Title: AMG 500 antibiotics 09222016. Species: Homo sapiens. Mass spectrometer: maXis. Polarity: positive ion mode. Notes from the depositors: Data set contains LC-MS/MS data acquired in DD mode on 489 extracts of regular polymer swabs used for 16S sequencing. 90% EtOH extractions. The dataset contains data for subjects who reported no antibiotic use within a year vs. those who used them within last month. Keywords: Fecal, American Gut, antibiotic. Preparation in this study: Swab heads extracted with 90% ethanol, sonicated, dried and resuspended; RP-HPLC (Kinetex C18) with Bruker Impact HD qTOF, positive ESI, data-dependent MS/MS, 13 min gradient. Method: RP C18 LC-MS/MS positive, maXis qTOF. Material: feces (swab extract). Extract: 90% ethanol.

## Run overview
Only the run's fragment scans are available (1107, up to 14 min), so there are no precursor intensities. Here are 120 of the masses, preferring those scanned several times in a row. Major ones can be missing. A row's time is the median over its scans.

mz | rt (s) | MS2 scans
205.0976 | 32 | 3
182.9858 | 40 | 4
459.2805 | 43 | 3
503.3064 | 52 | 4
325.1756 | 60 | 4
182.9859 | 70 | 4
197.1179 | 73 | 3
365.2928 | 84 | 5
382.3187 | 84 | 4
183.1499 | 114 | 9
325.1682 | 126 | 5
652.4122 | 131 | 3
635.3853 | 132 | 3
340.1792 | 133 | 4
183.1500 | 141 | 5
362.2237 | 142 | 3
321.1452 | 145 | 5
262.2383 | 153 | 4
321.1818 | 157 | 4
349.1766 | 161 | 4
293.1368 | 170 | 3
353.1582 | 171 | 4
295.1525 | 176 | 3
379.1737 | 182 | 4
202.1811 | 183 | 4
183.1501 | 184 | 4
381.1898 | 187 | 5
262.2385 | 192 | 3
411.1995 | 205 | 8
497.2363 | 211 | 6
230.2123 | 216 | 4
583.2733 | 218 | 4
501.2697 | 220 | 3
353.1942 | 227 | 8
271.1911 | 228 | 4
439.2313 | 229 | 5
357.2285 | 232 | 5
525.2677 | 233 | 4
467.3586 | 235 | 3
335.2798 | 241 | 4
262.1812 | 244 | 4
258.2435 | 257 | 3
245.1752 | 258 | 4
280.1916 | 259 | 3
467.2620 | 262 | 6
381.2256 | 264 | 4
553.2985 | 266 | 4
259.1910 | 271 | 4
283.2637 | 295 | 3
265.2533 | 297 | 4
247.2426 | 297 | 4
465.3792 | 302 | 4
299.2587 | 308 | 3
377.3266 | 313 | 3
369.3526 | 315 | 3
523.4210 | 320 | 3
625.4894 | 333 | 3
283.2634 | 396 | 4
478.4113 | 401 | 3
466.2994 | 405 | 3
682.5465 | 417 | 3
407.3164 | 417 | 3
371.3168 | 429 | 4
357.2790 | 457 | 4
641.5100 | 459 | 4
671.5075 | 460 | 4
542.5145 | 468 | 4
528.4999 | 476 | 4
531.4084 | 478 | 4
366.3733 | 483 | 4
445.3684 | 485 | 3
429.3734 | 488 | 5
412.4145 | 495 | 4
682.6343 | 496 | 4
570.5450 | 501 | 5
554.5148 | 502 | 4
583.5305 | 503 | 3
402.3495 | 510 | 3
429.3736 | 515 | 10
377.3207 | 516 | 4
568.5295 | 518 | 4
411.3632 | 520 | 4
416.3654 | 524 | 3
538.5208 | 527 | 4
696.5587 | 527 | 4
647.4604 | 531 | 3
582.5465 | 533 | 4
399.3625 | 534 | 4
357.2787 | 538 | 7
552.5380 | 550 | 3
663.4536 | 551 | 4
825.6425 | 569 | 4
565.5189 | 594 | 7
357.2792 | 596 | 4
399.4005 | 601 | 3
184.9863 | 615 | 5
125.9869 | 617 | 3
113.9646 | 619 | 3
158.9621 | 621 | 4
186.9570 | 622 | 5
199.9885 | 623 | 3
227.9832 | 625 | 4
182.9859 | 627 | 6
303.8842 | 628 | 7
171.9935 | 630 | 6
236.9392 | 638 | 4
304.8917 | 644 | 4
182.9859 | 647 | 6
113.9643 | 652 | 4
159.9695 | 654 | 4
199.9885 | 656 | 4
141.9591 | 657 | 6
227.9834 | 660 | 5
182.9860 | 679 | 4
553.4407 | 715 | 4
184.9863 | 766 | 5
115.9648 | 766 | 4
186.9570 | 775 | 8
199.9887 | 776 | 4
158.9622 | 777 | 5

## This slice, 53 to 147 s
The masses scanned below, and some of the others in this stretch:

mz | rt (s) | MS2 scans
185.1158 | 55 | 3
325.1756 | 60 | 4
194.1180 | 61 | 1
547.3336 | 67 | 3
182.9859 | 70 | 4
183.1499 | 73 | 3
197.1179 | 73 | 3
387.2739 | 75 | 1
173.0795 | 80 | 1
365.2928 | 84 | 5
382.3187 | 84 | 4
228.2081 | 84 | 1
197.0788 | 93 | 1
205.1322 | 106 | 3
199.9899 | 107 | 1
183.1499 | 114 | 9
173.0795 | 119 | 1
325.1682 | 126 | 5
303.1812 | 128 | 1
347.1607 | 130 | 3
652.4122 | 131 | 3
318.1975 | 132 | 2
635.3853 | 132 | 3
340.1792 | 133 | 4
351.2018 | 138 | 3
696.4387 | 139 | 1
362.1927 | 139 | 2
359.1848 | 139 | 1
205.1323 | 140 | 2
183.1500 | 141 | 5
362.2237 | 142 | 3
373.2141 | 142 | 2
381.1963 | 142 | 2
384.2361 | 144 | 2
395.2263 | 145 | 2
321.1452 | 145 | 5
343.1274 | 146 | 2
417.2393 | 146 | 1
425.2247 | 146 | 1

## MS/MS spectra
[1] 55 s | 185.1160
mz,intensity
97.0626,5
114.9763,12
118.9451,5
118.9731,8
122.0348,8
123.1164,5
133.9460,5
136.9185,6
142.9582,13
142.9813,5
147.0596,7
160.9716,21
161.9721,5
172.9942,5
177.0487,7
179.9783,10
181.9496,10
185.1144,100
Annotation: Formula: undetermined. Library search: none.

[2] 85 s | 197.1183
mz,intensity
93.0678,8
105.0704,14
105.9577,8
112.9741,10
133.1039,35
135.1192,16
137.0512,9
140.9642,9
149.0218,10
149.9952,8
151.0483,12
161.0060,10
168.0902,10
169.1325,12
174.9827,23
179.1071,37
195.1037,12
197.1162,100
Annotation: Small ions: 105.0704 C8H9+. Formula: undetermined. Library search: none.

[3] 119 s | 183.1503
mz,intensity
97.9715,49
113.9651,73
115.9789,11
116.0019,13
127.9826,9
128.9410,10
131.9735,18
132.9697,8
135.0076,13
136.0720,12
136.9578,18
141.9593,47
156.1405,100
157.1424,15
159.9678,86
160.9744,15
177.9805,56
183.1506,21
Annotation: Ion formula C10H19N2O+; adduct and structure open. This scan alone may not settle the call. Much of the strong signal is not assigned to this ion.

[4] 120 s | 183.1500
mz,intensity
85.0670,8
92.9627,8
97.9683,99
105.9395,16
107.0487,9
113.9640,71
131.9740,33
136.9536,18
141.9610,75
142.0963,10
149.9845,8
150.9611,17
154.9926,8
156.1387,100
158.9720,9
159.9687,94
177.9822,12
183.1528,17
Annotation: Likely formula C10H18N2O ([M+H]+, ion C10H19N2O+). Much of the strong signal is not assigned to this ion.

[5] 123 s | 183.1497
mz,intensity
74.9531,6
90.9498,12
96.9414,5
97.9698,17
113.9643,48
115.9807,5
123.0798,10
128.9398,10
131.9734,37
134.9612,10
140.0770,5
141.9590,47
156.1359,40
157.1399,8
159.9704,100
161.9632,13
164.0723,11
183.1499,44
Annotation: Ion formula C10H19N2O+; adduct and structure open. This scan alone may not settle the call. Much of the strong signal is not assigned to this ion.

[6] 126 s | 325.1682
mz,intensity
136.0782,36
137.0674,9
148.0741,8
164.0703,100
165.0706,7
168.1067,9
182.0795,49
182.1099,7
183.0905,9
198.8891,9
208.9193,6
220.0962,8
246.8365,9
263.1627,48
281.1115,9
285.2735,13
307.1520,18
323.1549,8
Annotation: Formula: undetermined. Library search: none.

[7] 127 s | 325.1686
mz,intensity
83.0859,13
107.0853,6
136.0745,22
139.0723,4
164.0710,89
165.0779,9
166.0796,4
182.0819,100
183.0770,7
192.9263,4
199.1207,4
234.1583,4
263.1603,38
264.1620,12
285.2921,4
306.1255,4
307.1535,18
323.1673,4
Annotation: Small ions: 107.0853 C8H11+, 83.0859 C6H11+. Formula: undetermined. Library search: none.

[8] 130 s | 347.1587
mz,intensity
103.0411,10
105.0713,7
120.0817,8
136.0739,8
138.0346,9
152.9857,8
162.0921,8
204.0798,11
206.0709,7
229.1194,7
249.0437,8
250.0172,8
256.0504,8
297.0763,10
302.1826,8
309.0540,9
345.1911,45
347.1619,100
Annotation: Small ions: 120.0817 C8H10N+, 105.0713 C8H9+. Formula: undetermined. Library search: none.

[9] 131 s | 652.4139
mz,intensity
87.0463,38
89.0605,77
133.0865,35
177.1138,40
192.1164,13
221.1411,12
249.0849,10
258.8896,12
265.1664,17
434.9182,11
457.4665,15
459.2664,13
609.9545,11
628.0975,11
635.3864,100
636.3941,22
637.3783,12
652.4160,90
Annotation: Likely HO-PEG14-OH, OCCOCCOCCOCCOCCOCCOCCOCCOCCOCCOCCOCCOCCOCCO (C28H58O15, [M+NH4]+). Estimated probability 0.83.
Peak formulas, by exact mass:
  89.0605 C4H9O2+ (piece *CCOCCO)
  133.0865 C6H13O3+ (piece *CCOCCOCCO)
  177.1138 C8H17O4+ (piece *CCOCCOCCOCCO)
  192.1164 C12H16O2+•
  221.1411 C13H19NO2+•
  265.1664 C12H25O6+ (piece *CCOCCOCCOCCOCCOCCO)
  635.3864 C28H59O15+ loss of NH3
  652.4160 C28H62NO15+ (precursor)
Structure candidates for C28H58O15 [M+NH4]+, most likely first:
  HO-PEG14-OH, OCCOCCOCCOCCOCCOCCOCCOCCOCCOCCOCCOCCOCCOCCO, p=0.83
  not listed, p=0.17

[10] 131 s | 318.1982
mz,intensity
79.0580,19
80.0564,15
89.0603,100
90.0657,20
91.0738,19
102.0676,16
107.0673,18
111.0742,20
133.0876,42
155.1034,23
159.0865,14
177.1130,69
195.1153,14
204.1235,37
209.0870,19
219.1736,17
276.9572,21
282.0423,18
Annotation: Small ions: 89.0603 C4H9O2+. Formula: undetermined. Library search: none.

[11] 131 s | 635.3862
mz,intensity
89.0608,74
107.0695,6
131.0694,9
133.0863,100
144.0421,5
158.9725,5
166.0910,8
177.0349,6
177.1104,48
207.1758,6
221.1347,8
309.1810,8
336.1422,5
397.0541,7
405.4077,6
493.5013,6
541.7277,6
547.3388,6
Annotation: Elutes with scan 9, and together they fit one molecule, C28H58O15, as [M+NH4]+ there and [M+H]+ here. Likely HO-PEG14-OH, OCCOCCOCCOCCOCCOCCOCCOCCOCCOCCOCCOCCOCCOCCO (C28H58O15, [M+H]+). Estimated probability 0.83. Likely class: Organooxygen compounds.
Peak formulas, by exact mass:
  89.0608 C4H9O2+ (piece *CCOCCO)
  133.0863 C6H13O3+ (piece *CCOCCOCCO)
  207.1758 C14H23O+
  221.1347 C17H17+
Structure candidates for C28H58O15 [M+H]+, most likely first:
  HO-PEG14-OH, OCCOCCOCCOCCOCCOCCOCCOCCOCCOCCOCCOCCOCCOCCO, p=0.83
  COC(COCCO)COCC(COCC(COCC(COCC(COCC(COCCO)OC)OC)OC)OC)OC, p=0.04
  not listed, p=0.13

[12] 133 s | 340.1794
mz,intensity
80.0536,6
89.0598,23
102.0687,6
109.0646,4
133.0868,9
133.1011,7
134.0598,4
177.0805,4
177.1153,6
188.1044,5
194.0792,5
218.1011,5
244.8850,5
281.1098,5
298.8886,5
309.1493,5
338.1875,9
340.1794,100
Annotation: Small ions: 133.1011 C10H13+, 133.0868 C6H13O3+, 89.0598 C4H9O2+. Formula: undetermined. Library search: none.

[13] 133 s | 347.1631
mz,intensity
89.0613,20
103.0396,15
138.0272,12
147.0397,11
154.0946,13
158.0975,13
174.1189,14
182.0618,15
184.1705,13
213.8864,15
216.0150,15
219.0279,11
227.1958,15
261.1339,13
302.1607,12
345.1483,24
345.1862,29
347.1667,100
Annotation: Small ions: 158.0975 C11H12N+, 103.0396 C4H7O3+. Formula: undetermined. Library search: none.

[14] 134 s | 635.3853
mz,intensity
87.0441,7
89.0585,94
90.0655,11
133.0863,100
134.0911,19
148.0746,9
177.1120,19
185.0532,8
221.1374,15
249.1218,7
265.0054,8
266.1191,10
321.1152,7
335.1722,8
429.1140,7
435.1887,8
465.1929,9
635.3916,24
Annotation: Comes out with scan 9, and together they fit one molecule, C28H58O15, as [M+NH4]+ there and [M+H]+ here. That would make the ion C28H59O15+.

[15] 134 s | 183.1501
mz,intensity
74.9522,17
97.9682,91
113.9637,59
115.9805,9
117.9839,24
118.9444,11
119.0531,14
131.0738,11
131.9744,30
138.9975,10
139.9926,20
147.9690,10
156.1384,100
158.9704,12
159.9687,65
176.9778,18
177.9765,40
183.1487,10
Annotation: Reads as inorganic or metal-containing ion. Estimated probability 0.80.

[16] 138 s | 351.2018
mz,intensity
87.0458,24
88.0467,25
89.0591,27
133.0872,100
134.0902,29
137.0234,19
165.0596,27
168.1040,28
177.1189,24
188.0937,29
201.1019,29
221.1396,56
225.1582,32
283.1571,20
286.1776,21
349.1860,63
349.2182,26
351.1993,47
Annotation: Ion formula probably C16H31O8+.

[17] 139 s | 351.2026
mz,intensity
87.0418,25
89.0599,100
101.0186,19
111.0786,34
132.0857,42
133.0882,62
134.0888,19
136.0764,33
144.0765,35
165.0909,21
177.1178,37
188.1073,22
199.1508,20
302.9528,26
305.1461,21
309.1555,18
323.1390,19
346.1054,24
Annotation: Ion formula probably C16H31O8+. This scan alone may not settle the call. Much of the strong signal is not assigned to this ion.

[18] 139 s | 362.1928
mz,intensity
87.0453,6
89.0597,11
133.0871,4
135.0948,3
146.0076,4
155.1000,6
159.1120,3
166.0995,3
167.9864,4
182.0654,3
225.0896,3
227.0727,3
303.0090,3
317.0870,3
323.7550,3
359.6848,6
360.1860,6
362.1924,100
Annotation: Small ions: 133.0871 C6H13O3+, 89.0597 C4H9O2+, 87.0453 C4H7O2+. Formula: undetermined. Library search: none.

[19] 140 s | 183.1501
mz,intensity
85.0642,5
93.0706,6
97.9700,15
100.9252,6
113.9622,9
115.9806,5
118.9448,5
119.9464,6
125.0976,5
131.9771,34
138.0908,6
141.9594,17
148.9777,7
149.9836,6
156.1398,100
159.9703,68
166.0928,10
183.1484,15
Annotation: Likely formula C10H18N2O ([M+H]+, ion C10H19N2O+). Much of the strong signal is not assigned to this ion.

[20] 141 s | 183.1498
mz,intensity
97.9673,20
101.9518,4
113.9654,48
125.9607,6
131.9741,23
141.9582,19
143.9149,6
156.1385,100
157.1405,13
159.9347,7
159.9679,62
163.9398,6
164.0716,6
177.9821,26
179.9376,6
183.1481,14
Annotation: Likely formula C10H18N2O ([M+H]+, ion C10H19N2O+). Much of the strong signal is not assigned to this ion.

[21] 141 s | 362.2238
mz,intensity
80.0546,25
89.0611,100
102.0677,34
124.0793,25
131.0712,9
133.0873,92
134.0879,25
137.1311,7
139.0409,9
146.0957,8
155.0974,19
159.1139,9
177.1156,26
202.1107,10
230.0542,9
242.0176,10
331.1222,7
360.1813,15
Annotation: Small ions: 133.0873 C6H13O3+, 131.0712 C6H11O3+, 89.0611 C4H9O2+. Formula: undetermined. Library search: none.

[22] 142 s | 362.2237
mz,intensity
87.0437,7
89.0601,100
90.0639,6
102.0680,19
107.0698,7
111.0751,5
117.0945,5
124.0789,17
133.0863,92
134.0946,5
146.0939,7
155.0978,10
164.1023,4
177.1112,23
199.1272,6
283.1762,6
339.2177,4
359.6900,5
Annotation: Small ions: 107.0698 C4H11O3+, 89.0601 C4H9O2+, 87.0437 C4H7O2+. Formula: undetermined. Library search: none.

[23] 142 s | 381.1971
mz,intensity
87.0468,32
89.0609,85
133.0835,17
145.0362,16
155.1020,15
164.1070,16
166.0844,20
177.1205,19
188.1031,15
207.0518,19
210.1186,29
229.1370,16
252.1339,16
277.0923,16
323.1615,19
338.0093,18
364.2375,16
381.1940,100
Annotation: Small ions: 89.0609 C4H9O2+. Formula: undetermined. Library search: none.

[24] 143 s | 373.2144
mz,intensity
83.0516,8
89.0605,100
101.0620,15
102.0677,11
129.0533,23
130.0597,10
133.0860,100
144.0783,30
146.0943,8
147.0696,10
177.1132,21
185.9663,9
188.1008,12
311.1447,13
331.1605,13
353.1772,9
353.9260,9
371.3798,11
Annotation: Small ions: 89.0605 C4H9O2+. Formula: undetermined. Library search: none.

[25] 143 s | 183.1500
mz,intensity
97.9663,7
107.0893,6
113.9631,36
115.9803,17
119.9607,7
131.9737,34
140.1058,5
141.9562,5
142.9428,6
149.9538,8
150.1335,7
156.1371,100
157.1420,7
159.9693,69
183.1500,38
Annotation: Ion formula C10H19N2O+; adduct and structure open. This scan alone may not settle the call. Much of the strong signal is not assigned to this ion.

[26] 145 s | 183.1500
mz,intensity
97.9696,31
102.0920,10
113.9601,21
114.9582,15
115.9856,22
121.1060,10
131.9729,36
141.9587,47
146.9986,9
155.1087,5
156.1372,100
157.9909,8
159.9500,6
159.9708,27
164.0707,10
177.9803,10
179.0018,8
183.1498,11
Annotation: Ion formula C10H19N2O+; adduct and structure open. This scan alone may not settle the call. Much of the strong signal is not assigned to this ion.

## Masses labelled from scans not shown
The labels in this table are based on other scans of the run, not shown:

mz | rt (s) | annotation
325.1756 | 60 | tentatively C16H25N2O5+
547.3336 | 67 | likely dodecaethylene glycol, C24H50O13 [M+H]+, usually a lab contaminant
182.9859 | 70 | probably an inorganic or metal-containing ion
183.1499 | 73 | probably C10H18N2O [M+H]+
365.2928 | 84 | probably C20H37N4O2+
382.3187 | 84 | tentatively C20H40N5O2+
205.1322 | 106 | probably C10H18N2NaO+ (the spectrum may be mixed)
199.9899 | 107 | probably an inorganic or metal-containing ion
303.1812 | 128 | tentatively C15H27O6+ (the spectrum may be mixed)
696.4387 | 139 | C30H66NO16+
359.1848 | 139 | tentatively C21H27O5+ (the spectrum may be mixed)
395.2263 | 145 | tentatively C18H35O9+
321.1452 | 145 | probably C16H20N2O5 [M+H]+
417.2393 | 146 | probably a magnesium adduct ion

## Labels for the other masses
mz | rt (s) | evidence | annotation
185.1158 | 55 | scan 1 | no label
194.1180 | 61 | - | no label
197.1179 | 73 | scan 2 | no label
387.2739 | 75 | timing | probably [2M+Na]+ of the molecule that gives 183.1499 (C10H18N2O)
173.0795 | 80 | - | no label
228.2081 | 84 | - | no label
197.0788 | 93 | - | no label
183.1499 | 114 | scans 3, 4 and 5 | probably C10H18N2O [M+H]+ (the spectrum may be mixed)
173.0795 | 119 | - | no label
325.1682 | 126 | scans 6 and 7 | no label
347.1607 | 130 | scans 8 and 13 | no label
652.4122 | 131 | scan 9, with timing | probably [M+NH4]+ of the molecule that gives 635.3853 (likely HO-PEG14-OH), usually a lab contaminant
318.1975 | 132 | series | probably a PEG-type polymer or detergent, one of a series 44.026 Da apart in neutral mass
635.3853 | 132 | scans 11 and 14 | likely HO-PEG14-OH, C28H58O15 [M+H]+, usually a lab contaminant
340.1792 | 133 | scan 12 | no label
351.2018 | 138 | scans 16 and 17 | tentatively C16H31O8+
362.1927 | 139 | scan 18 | no label
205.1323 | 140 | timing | probably [M+Na]+ of the molecule that gives 183.1500 (C10H18N2O)
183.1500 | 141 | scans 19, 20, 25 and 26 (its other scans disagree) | probably C10H18N2O [M+H]+ (the spectrum may be mixed)
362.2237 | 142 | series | probably a PEG-type polymer or detergent, one of a series 44.026 Da apart in neutral mass
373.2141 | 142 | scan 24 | no label
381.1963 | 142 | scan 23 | no label
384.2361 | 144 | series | probably a PEG-type polymer or detergent, one of a series 44.026 Da apart in neutral mass
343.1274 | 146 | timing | probably [M+Na]+ of the molecule that gives 321.1452 (C16H20N2O5)
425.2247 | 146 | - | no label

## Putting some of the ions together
- At 73 s, 2 masses probably come from one molecule, C10H18N2O: 183.1499 [M+H]+ and 387.2739 [2M+Na]+.
- At 132 s, 2 masses probably come from one molecule, likely HO-PEG14-OH (C28H58O15), usually a lab contaminant: 635.3853 [M+H]+ and 652.4122 [M+NH4]+.
- At 141 s, 2 masses probably come from one molecule, C10H18N2O: 183.1500 [M+H]+ and 205.1323 [M+Na]+.
- At 145 s, 2 masses probably come from one molecule, C16H20N2O5: 321.1452 [M+H]+ and 343.1274 [M+Na]+.